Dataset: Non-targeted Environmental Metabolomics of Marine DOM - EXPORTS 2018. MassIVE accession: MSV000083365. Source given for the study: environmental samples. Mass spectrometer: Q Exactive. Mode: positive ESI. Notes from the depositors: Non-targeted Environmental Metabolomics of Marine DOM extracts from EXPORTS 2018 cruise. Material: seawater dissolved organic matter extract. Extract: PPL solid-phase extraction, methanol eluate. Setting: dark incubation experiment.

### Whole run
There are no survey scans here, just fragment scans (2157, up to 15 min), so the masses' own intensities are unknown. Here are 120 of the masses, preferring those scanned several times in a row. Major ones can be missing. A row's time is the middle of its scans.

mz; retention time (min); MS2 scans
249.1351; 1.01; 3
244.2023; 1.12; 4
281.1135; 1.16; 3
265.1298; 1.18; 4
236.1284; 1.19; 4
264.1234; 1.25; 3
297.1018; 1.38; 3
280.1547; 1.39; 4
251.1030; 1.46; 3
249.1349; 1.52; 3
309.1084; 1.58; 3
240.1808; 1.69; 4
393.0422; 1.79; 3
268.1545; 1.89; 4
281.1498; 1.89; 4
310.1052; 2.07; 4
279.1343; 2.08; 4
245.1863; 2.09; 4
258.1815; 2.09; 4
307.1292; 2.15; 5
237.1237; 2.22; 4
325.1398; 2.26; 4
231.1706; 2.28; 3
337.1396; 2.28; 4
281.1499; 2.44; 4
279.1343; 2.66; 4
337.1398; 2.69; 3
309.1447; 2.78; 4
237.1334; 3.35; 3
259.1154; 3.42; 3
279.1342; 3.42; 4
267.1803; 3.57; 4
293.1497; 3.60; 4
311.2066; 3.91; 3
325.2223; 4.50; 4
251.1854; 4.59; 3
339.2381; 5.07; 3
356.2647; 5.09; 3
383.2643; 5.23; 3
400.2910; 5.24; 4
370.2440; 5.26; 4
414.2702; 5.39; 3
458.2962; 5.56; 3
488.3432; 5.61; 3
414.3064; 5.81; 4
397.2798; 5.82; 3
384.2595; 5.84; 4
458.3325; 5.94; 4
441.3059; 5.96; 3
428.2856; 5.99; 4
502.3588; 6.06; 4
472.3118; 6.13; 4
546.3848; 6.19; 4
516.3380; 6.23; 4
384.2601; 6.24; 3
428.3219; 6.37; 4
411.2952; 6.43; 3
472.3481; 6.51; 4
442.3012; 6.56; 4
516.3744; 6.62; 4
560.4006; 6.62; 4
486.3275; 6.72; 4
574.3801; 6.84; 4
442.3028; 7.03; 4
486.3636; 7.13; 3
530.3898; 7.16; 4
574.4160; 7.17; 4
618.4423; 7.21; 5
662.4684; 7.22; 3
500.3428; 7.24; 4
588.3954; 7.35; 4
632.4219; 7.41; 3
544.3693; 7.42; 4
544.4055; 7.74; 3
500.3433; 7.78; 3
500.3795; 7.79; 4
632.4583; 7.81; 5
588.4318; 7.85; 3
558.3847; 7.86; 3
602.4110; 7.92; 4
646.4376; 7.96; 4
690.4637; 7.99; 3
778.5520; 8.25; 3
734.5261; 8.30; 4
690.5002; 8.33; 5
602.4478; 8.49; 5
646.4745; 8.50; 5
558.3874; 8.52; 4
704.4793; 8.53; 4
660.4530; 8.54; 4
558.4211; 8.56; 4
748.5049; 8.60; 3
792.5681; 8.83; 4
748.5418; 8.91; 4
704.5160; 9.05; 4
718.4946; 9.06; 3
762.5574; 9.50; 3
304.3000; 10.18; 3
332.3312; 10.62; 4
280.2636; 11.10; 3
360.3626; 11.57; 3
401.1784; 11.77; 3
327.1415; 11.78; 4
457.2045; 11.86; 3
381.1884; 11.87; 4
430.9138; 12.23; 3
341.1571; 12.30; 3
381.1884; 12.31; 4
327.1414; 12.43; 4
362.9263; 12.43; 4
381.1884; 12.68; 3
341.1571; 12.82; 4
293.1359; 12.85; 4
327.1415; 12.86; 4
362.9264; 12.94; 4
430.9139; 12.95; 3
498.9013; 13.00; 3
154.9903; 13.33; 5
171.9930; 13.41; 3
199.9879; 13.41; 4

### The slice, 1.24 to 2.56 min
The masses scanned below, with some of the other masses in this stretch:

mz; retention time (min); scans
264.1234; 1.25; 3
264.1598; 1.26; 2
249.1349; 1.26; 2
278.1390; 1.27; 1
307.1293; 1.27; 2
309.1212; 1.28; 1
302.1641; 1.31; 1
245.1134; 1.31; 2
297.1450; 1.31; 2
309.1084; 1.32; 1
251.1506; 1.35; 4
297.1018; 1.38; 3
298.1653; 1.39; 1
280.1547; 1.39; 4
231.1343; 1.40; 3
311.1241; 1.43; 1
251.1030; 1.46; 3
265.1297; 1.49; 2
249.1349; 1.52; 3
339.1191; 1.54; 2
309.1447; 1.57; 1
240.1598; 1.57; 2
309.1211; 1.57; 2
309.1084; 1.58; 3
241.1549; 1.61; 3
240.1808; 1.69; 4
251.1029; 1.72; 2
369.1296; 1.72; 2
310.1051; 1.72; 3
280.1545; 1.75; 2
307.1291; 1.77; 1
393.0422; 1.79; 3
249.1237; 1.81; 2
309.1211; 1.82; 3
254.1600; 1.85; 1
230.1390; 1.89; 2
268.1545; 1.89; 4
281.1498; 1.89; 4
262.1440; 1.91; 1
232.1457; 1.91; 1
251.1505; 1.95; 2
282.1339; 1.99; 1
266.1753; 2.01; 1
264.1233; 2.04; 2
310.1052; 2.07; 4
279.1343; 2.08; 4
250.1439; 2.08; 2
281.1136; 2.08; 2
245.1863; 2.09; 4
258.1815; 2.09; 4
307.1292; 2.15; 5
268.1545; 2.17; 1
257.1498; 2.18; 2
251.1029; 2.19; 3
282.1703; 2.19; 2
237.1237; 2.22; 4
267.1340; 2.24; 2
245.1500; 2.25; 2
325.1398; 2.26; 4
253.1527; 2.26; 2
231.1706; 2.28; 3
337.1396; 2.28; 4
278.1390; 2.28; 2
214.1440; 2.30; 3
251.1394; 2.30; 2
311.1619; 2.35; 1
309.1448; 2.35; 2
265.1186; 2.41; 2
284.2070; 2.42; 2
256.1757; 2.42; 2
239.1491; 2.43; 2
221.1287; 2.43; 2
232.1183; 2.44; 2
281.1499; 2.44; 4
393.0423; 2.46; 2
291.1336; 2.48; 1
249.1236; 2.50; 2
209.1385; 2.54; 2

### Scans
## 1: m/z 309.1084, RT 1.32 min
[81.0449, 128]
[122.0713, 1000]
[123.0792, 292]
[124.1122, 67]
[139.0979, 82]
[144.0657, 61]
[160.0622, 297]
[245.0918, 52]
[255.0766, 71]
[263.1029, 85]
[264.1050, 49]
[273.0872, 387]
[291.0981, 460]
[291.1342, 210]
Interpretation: Mass differences fit H2O to 291.0981, 2 H2O to 273.0872. Small ions: 160.0622 C7H6N5+, 144.0657 C6H10NO3+, 139.0979 C6H11N4+, 124.1122 C8H14N+, 122.0713 C6H8N3+, 81.0449 C4H5N2+.

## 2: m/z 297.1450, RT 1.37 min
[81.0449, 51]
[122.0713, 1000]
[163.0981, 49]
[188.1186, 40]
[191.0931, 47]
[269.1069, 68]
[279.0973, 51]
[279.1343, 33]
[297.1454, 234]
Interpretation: Best ion formula, uncertain: C15H17N6O+.
Annotated peaks:
  81.0449 C4H5N2+
  122.0713 C6H8N3+
  163.0981 C8H11N4+
  188.1186 C11H14N3+
  191.0931 C9H11N4O+
  297.1454 C15H17N6O+ precursor

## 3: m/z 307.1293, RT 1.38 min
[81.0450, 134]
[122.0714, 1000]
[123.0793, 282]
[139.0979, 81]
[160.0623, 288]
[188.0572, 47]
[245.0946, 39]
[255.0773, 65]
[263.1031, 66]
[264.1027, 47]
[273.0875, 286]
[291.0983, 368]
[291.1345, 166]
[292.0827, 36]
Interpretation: Ion formula C15H19N2O5+; adduct and structure open. A better scan would help confirm this.

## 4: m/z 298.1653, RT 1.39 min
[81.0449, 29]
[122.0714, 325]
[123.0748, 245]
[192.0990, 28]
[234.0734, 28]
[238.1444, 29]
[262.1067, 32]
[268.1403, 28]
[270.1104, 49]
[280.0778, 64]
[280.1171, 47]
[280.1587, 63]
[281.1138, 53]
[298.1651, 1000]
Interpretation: Best ion formula, uncertain: C15H24NO5+. Another ion of the same compound would help confirm this.

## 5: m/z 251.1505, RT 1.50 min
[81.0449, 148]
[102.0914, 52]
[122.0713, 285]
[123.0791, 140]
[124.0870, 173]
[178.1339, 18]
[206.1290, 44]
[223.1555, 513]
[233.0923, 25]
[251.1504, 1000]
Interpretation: C12H19N4O2+; most likely C12H18N4O2 as [M+H]+. No structure assigned.
Candidates for C12H18N4O2 [M+H]+, with the chance of each:
  CC(=CCCO)N(C=O)Cc1cnc(C)nc1N (0.19)
  CCC(=O)C(C)N(C=O)Cc1cnc(C)nc1N (in silico) (0.09)
  not listed (0.72)
Annotated peaks:
  81.0449 C4H5N2+
  102.0914 C5H12NO+
  122.0713 C6H8N3+
  123.0791 C6H9N3+•
  124.0870 C6H10N3+
  206.1290 C11H16N3O+ (loss of CH3NO)
  223.1555 C11H19N4O+ (loss of CO)
  251.1504 C12H19N4O2+ precursor

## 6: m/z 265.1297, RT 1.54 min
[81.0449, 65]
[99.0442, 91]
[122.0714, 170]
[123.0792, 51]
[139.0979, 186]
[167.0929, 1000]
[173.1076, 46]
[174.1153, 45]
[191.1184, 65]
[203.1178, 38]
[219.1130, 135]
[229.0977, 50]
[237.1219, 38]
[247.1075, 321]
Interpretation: Small ions: 167.0929 C7H11N4O+, 139.0979 C6H11N4+, 122.0714 C6H8N3+, 99.0442 C5H7O2+, 81.0449 C4H5N2+.

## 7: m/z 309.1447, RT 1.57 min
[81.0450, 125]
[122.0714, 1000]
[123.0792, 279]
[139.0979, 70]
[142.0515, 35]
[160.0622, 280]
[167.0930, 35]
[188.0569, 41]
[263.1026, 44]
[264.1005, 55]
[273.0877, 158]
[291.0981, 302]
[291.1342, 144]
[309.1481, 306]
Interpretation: Ion formula C15H21N2O5+; adduct and structure open. A better scan would help confirm this.

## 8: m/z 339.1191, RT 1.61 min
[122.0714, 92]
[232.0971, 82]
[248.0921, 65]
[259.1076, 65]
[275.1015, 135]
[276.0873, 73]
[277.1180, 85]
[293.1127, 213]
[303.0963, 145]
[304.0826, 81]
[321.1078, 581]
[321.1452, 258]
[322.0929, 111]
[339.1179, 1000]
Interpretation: C15H19N2O7+; most likely C15H18N2O7 as [M+H]+. No structure assigned.
Annotated peaks:
  232.0971 C13H14NO3+
  248.0921 C13H14NO4+ (loss of C2H5NO3)
  259.1076 C14H15N2O3+ (loss of CH4O4)
  276.0873 C14H14NO5+ (loss of CH5NO2)
  277.1180 C14H17N2O4+ (loss of CH2O3)
  293.1127 C14H17N2O5+ (loss of CH2O2)
  304.0826 C15H14NO6+ (loss of H2O + NH3)
  321.1078 C15H17N2O6+ (loss of H2O)
  322.0929 C15H16NO7+ (loss of NH3)
  339.1179 C15H19N2O7+ precursor

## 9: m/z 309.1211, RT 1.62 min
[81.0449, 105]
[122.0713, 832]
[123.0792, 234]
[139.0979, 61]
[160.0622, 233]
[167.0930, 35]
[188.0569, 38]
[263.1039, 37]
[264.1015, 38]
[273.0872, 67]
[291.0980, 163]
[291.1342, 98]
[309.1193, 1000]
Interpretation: Small ions: 160.0622 C7H6N5+, 139.0979 C6H11N4+, 122.0713 C6H8N3+, 81.0449 C4H5N2+.

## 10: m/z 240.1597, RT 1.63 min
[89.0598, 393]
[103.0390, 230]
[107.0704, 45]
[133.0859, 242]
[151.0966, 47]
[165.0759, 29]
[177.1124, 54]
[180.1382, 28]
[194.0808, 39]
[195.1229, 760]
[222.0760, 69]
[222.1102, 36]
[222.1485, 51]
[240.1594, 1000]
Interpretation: Ion formula C13H22NO3+; adduct and structure open. A better scan would help confirm this.
Annotated peaks:
  103.0390 C4H7O3+
  107.0704 C4H11O3+
  222.1485 C13H20NO2+ (loss of H2O)
  240.1594 C13H22NO3+ precursor

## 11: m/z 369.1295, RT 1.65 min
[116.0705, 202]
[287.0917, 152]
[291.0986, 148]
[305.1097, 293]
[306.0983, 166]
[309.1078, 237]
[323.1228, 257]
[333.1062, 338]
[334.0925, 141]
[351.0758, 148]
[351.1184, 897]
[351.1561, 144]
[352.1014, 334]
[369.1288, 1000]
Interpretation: Ion formula C16H21N2O8+; adduct and structure open. A better scan would help confirm this.
Annotated peaks:
  116.0705 C5H10NO2+
  291.0986 C14H15N2O5+ (loss of C2H6O3)
  306.0983 C15H16NO6+ (loss of CH5NO2)
  309.1078 C14H17N2O6+ (loss of C2H4O2)
  334.0925 C16H16NO7+ (loss of H2O + NH3)
  351.1184 C16H19N2O7+ (loss of H2O)
  369.1288 C16H21N2O8+ precursor

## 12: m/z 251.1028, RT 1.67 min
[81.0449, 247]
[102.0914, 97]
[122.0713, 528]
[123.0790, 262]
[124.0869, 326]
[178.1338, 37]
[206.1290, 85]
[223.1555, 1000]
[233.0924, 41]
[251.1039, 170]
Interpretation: Ion formula C12H15N2O4+; adduct and structure open. A better scan would help confirm this.

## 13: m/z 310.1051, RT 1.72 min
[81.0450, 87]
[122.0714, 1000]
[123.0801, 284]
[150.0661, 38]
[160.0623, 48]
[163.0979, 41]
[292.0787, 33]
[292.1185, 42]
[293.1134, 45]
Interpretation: Small ions: 123.0801 C8H11O+, 122.0714 C6H8N3+, 81.0450 C4H5N2+.

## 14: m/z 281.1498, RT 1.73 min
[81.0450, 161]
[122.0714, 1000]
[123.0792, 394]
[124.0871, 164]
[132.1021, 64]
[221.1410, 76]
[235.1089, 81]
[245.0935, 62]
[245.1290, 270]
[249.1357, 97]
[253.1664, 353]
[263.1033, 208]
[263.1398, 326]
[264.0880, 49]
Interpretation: Mass differences fit H2O to 263.1398, 2 H2O to 245.1290. Small ions: 132.1021 C6H14NO2+, 124.0871 C6H10N3+, 122.0714 C6H8N3+, 81.0450 C4H5N2+.

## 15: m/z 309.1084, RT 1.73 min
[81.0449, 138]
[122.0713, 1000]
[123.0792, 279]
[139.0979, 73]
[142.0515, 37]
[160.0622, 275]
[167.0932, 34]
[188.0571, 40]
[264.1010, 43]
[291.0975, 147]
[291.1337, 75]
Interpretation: Ion formula C14H17N2O6+; adduct and structure open. A better scan would help confirm this.

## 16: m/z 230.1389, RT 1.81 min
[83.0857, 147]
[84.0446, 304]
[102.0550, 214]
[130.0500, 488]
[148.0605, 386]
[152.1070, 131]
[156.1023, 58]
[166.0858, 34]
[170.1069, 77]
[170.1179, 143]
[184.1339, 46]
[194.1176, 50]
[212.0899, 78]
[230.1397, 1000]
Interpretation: [M+H]+ of C11H19NO4, probably 2-(cyclohexylamino)pentanedioic acid, O=C(O)CCC(NC1CCCCC1)C(=O)O. Class: Carboxylic acids and derivatives.
Candidates for C11H19NO4 [M+H]+, with the chance of each:
  2-(cyclohexylamino)pentanedioic acid, O=C(O)CCC(NC1CCCCC1)C(=O)O (0.70)
  not listed (0.30)
Annotated peaks:
  83.0857 C6H11+ (*C1CCCCC1)
  84.0446 C4H6NO+
  102.0550 C4H8NO2+
  130.0500 C5H8NO3+
  148.0605 C5H10NO4+ (*NC(CCC(=O)O)C(=O)O)
  152.1070 C9H14NO+ (loss of C2H6O3)
  156.1023 C8H14NO2+ (*C(NC1CCCCC1)C(=O)O)
  166.0858 C9H12NO2+
  170.1179 C9H16NO2+ (*CC(NC1CCCCC1)C(=O)O)
  184.1339 C10H18NO2+ (loss of CH2O2)
  194.1176 C11H16NO2+ (loss of 2 H2O)
  230.1397 C11H20NO4+ precursor

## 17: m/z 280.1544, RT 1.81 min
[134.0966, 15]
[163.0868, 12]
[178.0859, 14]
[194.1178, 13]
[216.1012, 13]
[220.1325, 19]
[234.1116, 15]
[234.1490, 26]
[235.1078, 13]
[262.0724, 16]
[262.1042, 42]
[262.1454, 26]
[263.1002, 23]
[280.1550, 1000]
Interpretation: Ion formula C15H22NO4+; adduct and structure open.

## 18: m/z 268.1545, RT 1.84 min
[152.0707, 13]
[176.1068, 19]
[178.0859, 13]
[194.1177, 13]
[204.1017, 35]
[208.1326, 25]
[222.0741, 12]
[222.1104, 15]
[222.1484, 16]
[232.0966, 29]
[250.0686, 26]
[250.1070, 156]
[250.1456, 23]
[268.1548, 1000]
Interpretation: Ion formula C14H22NO4+; adduct and structure open.

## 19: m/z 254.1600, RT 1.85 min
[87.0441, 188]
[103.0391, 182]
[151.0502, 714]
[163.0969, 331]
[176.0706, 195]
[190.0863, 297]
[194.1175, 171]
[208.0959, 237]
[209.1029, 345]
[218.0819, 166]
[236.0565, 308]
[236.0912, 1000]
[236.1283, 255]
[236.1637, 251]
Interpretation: Ion formula C10H24NO6+; adduct and structure open. A better scan would help confirm this.

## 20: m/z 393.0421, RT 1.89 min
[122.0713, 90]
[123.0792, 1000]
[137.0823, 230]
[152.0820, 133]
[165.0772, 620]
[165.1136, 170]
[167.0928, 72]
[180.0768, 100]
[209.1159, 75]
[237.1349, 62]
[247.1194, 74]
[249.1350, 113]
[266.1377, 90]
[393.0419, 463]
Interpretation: Small ions: 167.0928 C7H11N4O+, 165.1136 C8H13N4+, 152.0820 C7H10N3O+, 137.0823 C6H9N4+, 122.0713 C6H8N3+. Formula candidates: C16H14ClN4O4S+ 0.10.

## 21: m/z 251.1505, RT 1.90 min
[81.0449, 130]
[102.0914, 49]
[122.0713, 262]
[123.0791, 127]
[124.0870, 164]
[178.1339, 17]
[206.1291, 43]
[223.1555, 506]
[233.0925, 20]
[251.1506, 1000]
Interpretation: C12H19N4O2+; most likely C12H18N4O2 as [M+H]+. No structure assigned. Class: Diazines.
Candidates for C12H18N4O2 [M+H]+, with the chance of each:
  CC(=CCCO)N(C=O)Cc1cnc(C)nc1N (0.19)
  CCC(=O)C(C)N(C=O)Cc1cnc(C)nc1N (in silico) (0.09)
  not listed (0.72)
Annotated peaks:
  81.0449 C4H5N2+
  102.0914 C5H12NO+
  122.0713 C6H8N3+
  123.0791 C6H9N3+•
  124.0870 C6H10N3+
  206.1291 C11H16N3O+ (loss of CH3NO)
  223.1555 C11H19N4O+ (loss of CO)
  251.1506 C12H19N4O2+ precursor

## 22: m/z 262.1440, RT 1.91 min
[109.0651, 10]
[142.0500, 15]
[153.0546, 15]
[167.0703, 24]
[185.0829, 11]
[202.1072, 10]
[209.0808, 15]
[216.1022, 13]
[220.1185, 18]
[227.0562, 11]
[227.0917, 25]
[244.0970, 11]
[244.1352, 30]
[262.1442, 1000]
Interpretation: Ion formula C15H20NO3+; adduct and structure open.
Annotated peaks:
  109.0651 C7H9O+
  142.0500 C6H8NO3+
  153.0546 C8H9O3+
  167.0703 C9H11O3+ (loss of C6H9N)
  185.0829 C12H11NO+•
  216.1022 C13H14NO2+ (loss of C2H6O)
  262.1442 C15H20NO3+ precursor

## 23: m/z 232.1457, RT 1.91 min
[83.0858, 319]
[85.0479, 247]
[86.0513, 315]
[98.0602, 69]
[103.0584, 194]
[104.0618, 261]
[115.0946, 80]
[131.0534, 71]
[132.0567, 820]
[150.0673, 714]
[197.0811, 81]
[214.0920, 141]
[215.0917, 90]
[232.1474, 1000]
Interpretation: Small ions: 98.0602 C5H8NO+, 83.0858 C6H11+.

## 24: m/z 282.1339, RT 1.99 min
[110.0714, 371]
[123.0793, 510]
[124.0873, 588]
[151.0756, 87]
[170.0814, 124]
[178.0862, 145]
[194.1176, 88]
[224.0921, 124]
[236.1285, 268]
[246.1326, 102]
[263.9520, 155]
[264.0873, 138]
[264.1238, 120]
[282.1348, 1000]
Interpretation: C14H20NO5+; most likely C14H19NO5 as [M+H]+. No structure assigned.

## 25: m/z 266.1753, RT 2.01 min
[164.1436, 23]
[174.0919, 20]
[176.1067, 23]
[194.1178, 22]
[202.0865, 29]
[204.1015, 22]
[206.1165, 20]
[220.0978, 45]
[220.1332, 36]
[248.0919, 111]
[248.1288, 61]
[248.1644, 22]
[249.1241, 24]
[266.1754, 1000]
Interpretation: Best ion formula, uncertain: C15H24NO3+.

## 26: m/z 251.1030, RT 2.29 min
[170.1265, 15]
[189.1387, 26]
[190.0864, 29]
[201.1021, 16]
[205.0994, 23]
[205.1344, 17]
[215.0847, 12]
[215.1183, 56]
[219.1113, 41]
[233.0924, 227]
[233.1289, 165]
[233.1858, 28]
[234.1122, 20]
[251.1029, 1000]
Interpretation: Ion formula C12H15N2O4+; adduct and structure open.

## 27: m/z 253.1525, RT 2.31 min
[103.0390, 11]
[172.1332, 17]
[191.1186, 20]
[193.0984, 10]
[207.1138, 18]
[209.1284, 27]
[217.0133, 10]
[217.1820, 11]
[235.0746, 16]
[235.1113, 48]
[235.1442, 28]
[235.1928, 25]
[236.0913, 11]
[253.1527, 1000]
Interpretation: Ion formula C11H22N2NaO3+; adduct and structure open. Another ion of the same compound would help confirm this.

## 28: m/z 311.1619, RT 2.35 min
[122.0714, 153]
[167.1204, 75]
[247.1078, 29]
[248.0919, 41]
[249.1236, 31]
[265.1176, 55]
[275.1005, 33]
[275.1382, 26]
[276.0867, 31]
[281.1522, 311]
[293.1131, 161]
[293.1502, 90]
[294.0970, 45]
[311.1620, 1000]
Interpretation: Probably not a sample metabolite as such: calcium adduct ion, CaC12H28N2O3Na+.

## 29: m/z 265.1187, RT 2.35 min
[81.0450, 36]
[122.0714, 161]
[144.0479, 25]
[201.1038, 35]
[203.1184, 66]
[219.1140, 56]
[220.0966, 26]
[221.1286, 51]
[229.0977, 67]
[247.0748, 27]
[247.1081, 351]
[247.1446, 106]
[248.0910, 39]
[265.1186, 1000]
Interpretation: Best ion formula, uncertain: C13H17N2O4+.
Annotated peaks:
  81.0450 C4H5N2+
  203.1184 C12H15N2O+ (loss of CH2O3)
  220.0966 C12H14NO3+ (loss of CH3NO)
  221.1286 C12H17N2O2+ (loss of CO2)
  229.0977 C13H13N2O2+ (loss of 2 H2O)
  247.1081 C13H15N2O3+ (loss of H2O)
  248.0910 C13H14NO4+ (loss of NH3)
  265.1186 C13H17N2O4+ precursor

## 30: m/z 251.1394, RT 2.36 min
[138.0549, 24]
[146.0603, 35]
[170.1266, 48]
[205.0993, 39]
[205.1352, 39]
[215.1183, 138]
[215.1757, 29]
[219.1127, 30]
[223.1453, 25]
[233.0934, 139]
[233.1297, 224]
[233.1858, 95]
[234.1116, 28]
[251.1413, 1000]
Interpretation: Mass differences fit H2O to 233.1297, CH4O to 219.1127, 2 H2O to 215.1183, CH2O2 to 205.1352. Small ions: 138.0549 C7H8NO2+.

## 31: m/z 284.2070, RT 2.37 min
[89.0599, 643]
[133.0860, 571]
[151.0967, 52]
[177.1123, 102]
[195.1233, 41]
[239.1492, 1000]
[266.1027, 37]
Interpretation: [M+NH4]+ of C12H26O6; best candidate, uncertain: 3,6,9,12,15-Pentaoxaheptadecan-1-ol, CCOCCOCCOCCOCCOCCO. Class: Organooxygen compounds.
Candidates for C12H26O6 [M+NH4]+, with the chance of each:
  3,6,9,12,15-Pentaoxaheptadecan-1-ol, CCOCCOCCOCCOCCOCCO (0.54)
  not listed (0.46)
Annotated peaks:
  89.0599 C4H9O2+
  133.0860 C6H13O3+
  151.0967 C6H15O4+
  195.1233 C8H19O5+ (loss of C4H11NO)
  239.1492 C10H23O6+ (loss of C2H7N)

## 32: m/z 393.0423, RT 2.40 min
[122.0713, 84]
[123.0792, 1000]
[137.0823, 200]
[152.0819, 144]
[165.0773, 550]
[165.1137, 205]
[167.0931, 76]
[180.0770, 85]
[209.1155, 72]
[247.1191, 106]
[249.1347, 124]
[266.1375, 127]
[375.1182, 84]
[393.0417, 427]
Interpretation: Small ions: 167.0931 C7H11N4O+, 165.1137 C8H13N4+, 152.0819 C7H10N3O+, 137.0823 C6H9N4+, 122.0713 C6H8N3+.

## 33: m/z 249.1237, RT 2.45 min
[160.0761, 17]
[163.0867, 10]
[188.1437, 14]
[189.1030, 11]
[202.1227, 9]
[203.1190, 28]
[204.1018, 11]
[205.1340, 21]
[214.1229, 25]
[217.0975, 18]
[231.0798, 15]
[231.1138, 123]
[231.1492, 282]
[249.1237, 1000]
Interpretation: Ion formula C13H17N2O3+; adduct and structure open.

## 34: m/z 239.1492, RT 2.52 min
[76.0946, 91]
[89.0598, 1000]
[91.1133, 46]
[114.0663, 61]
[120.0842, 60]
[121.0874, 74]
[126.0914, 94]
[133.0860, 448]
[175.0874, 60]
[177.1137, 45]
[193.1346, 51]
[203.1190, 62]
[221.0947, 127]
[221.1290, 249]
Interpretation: Small ions: 133.0860 C6H13O3+, 126.0914 C7H12NO+, 114.0663 C4H8N3O+, 89.0598 C4H9O2+. Often a marker: 133.0860 (polyethylene glycol unit), 89.0598 (polyethylene glycol unit); isomers are possible. Formula candidates: C10H23O6+ 0.18.

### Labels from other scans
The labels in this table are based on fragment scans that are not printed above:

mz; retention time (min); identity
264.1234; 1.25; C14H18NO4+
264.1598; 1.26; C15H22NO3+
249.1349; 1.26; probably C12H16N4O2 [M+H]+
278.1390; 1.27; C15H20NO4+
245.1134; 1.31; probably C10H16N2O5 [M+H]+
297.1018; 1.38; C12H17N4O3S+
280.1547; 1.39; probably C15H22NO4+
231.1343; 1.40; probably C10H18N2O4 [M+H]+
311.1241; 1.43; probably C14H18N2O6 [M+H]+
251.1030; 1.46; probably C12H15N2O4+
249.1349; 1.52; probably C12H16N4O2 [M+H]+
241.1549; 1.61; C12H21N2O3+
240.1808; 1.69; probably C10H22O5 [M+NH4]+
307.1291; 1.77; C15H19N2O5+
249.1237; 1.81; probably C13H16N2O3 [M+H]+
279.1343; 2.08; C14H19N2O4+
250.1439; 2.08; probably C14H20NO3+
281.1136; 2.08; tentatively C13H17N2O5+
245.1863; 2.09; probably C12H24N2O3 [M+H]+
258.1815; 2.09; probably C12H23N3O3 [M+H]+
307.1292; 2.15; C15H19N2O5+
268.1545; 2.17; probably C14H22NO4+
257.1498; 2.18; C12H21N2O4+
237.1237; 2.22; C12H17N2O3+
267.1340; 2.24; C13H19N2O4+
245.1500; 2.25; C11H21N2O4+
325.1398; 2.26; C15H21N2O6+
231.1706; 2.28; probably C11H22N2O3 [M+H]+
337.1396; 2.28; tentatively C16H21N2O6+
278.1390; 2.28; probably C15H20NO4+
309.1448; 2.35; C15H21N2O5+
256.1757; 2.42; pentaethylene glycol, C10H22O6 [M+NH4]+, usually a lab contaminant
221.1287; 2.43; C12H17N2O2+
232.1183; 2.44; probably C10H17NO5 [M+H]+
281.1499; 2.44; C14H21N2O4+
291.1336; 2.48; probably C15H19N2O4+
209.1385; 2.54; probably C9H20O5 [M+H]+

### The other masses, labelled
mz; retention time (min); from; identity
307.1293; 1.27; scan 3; probably C15H19N2O5+
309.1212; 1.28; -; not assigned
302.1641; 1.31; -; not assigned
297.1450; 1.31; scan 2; tentatively C15H17N6O+
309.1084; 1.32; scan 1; not assigned
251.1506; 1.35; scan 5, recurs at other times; probably C12H18N4O2 [M+H]+ (perhaps background, or a peak's tail)
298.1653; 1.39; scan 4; tentatively C15H24NO5+
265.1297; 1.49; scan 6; not assigned
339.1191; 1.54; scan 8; probably C15H18N2O7 [M+H]+
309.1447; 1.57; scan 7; probably C15H21N2O5+
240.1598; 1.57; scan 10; probably C13H22NO3+
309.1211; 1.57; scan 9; not assigned
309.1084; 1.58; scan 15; probably C14H17N2O6+
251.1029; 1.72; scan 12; probably C12H15N2O4+
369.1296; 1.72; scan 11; probably C16H21N2O8+
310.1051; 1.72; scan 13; not assigned
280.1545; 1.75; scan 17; probably C15H22NO4+
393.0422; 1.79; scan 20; not assigned
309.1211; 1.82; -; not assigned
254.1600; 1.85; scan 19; probably C10H24NO6+
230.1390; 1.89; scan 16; likely 2-(cyclohexylamino)pentanedioic acid, C11H19NO4 [M+H]+
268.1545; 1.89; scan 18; probably C14H22NO4+
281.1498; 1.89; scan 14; not assigned
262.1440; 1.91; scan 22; C15H20NO3+
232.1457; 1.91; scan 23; not assigned
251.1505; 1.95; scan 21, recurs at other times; probably C12H18N4O2 [M+H]+ (perhaps background, or a peak's tail)
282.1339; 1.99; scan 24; probably C14H19NO5 [M+H]+
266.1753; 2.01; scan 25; tentatively C15H24NO3+
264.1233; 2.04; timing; probably [M+H-H2O]+ of the molecule that gives 282.1339 (C14H19NO5)
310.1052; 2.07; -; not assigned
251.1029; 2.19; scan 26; probably C12H15N2O4+
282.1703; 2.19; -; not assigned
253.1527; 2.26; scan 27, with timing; probably [M+Na]+ of the molecule that gives 231.1706 (C11H22N2O3)
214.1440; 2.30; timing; probably [M+H-NH3]+ of the molecule that gives 231.1706 (C11H22N2O3)
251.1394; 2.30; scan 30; not assigned
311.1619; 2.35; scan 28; probably a calcium adduct ion
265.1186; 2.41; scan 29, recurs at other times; tentatively C13H17N2O4+ (perhaps background, or a peak's tail)
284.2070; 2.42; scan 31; tentatively 3,6,9,12,15-Pentaoxaheptadecan-1-ol, C12H26O6 [M+NH4]+, usually a lab contaminant
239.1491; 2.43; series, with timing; probably [M+H]+ of the molecule that gives 256.1757 (pentaethylene glycol), usually a lab contaminant
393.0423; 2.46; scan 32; not assigned
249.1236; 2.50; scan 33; probably C13H17N2O3+

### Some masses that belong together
- At 1.99 min, 2 masses probably come from one molecule, C14H19NO5: 282.1339 [M+H]+ and 264.1233 [M+H-H2O]+.
- At 2.28 min, 3 masses probably come from one molecule, C11H22N2O3: 231.1706 [M+H]+, 253.1527 [M+Na]+ and 214.1440 [M+H-NH3]+.
- At 2.42 min, 2 masses probably come from one molecule, pentaethylene glycol (C10H22O6), usually a lab contaminant: 256.1757 [M+NH4]+ and 239.1491 [M+H]+.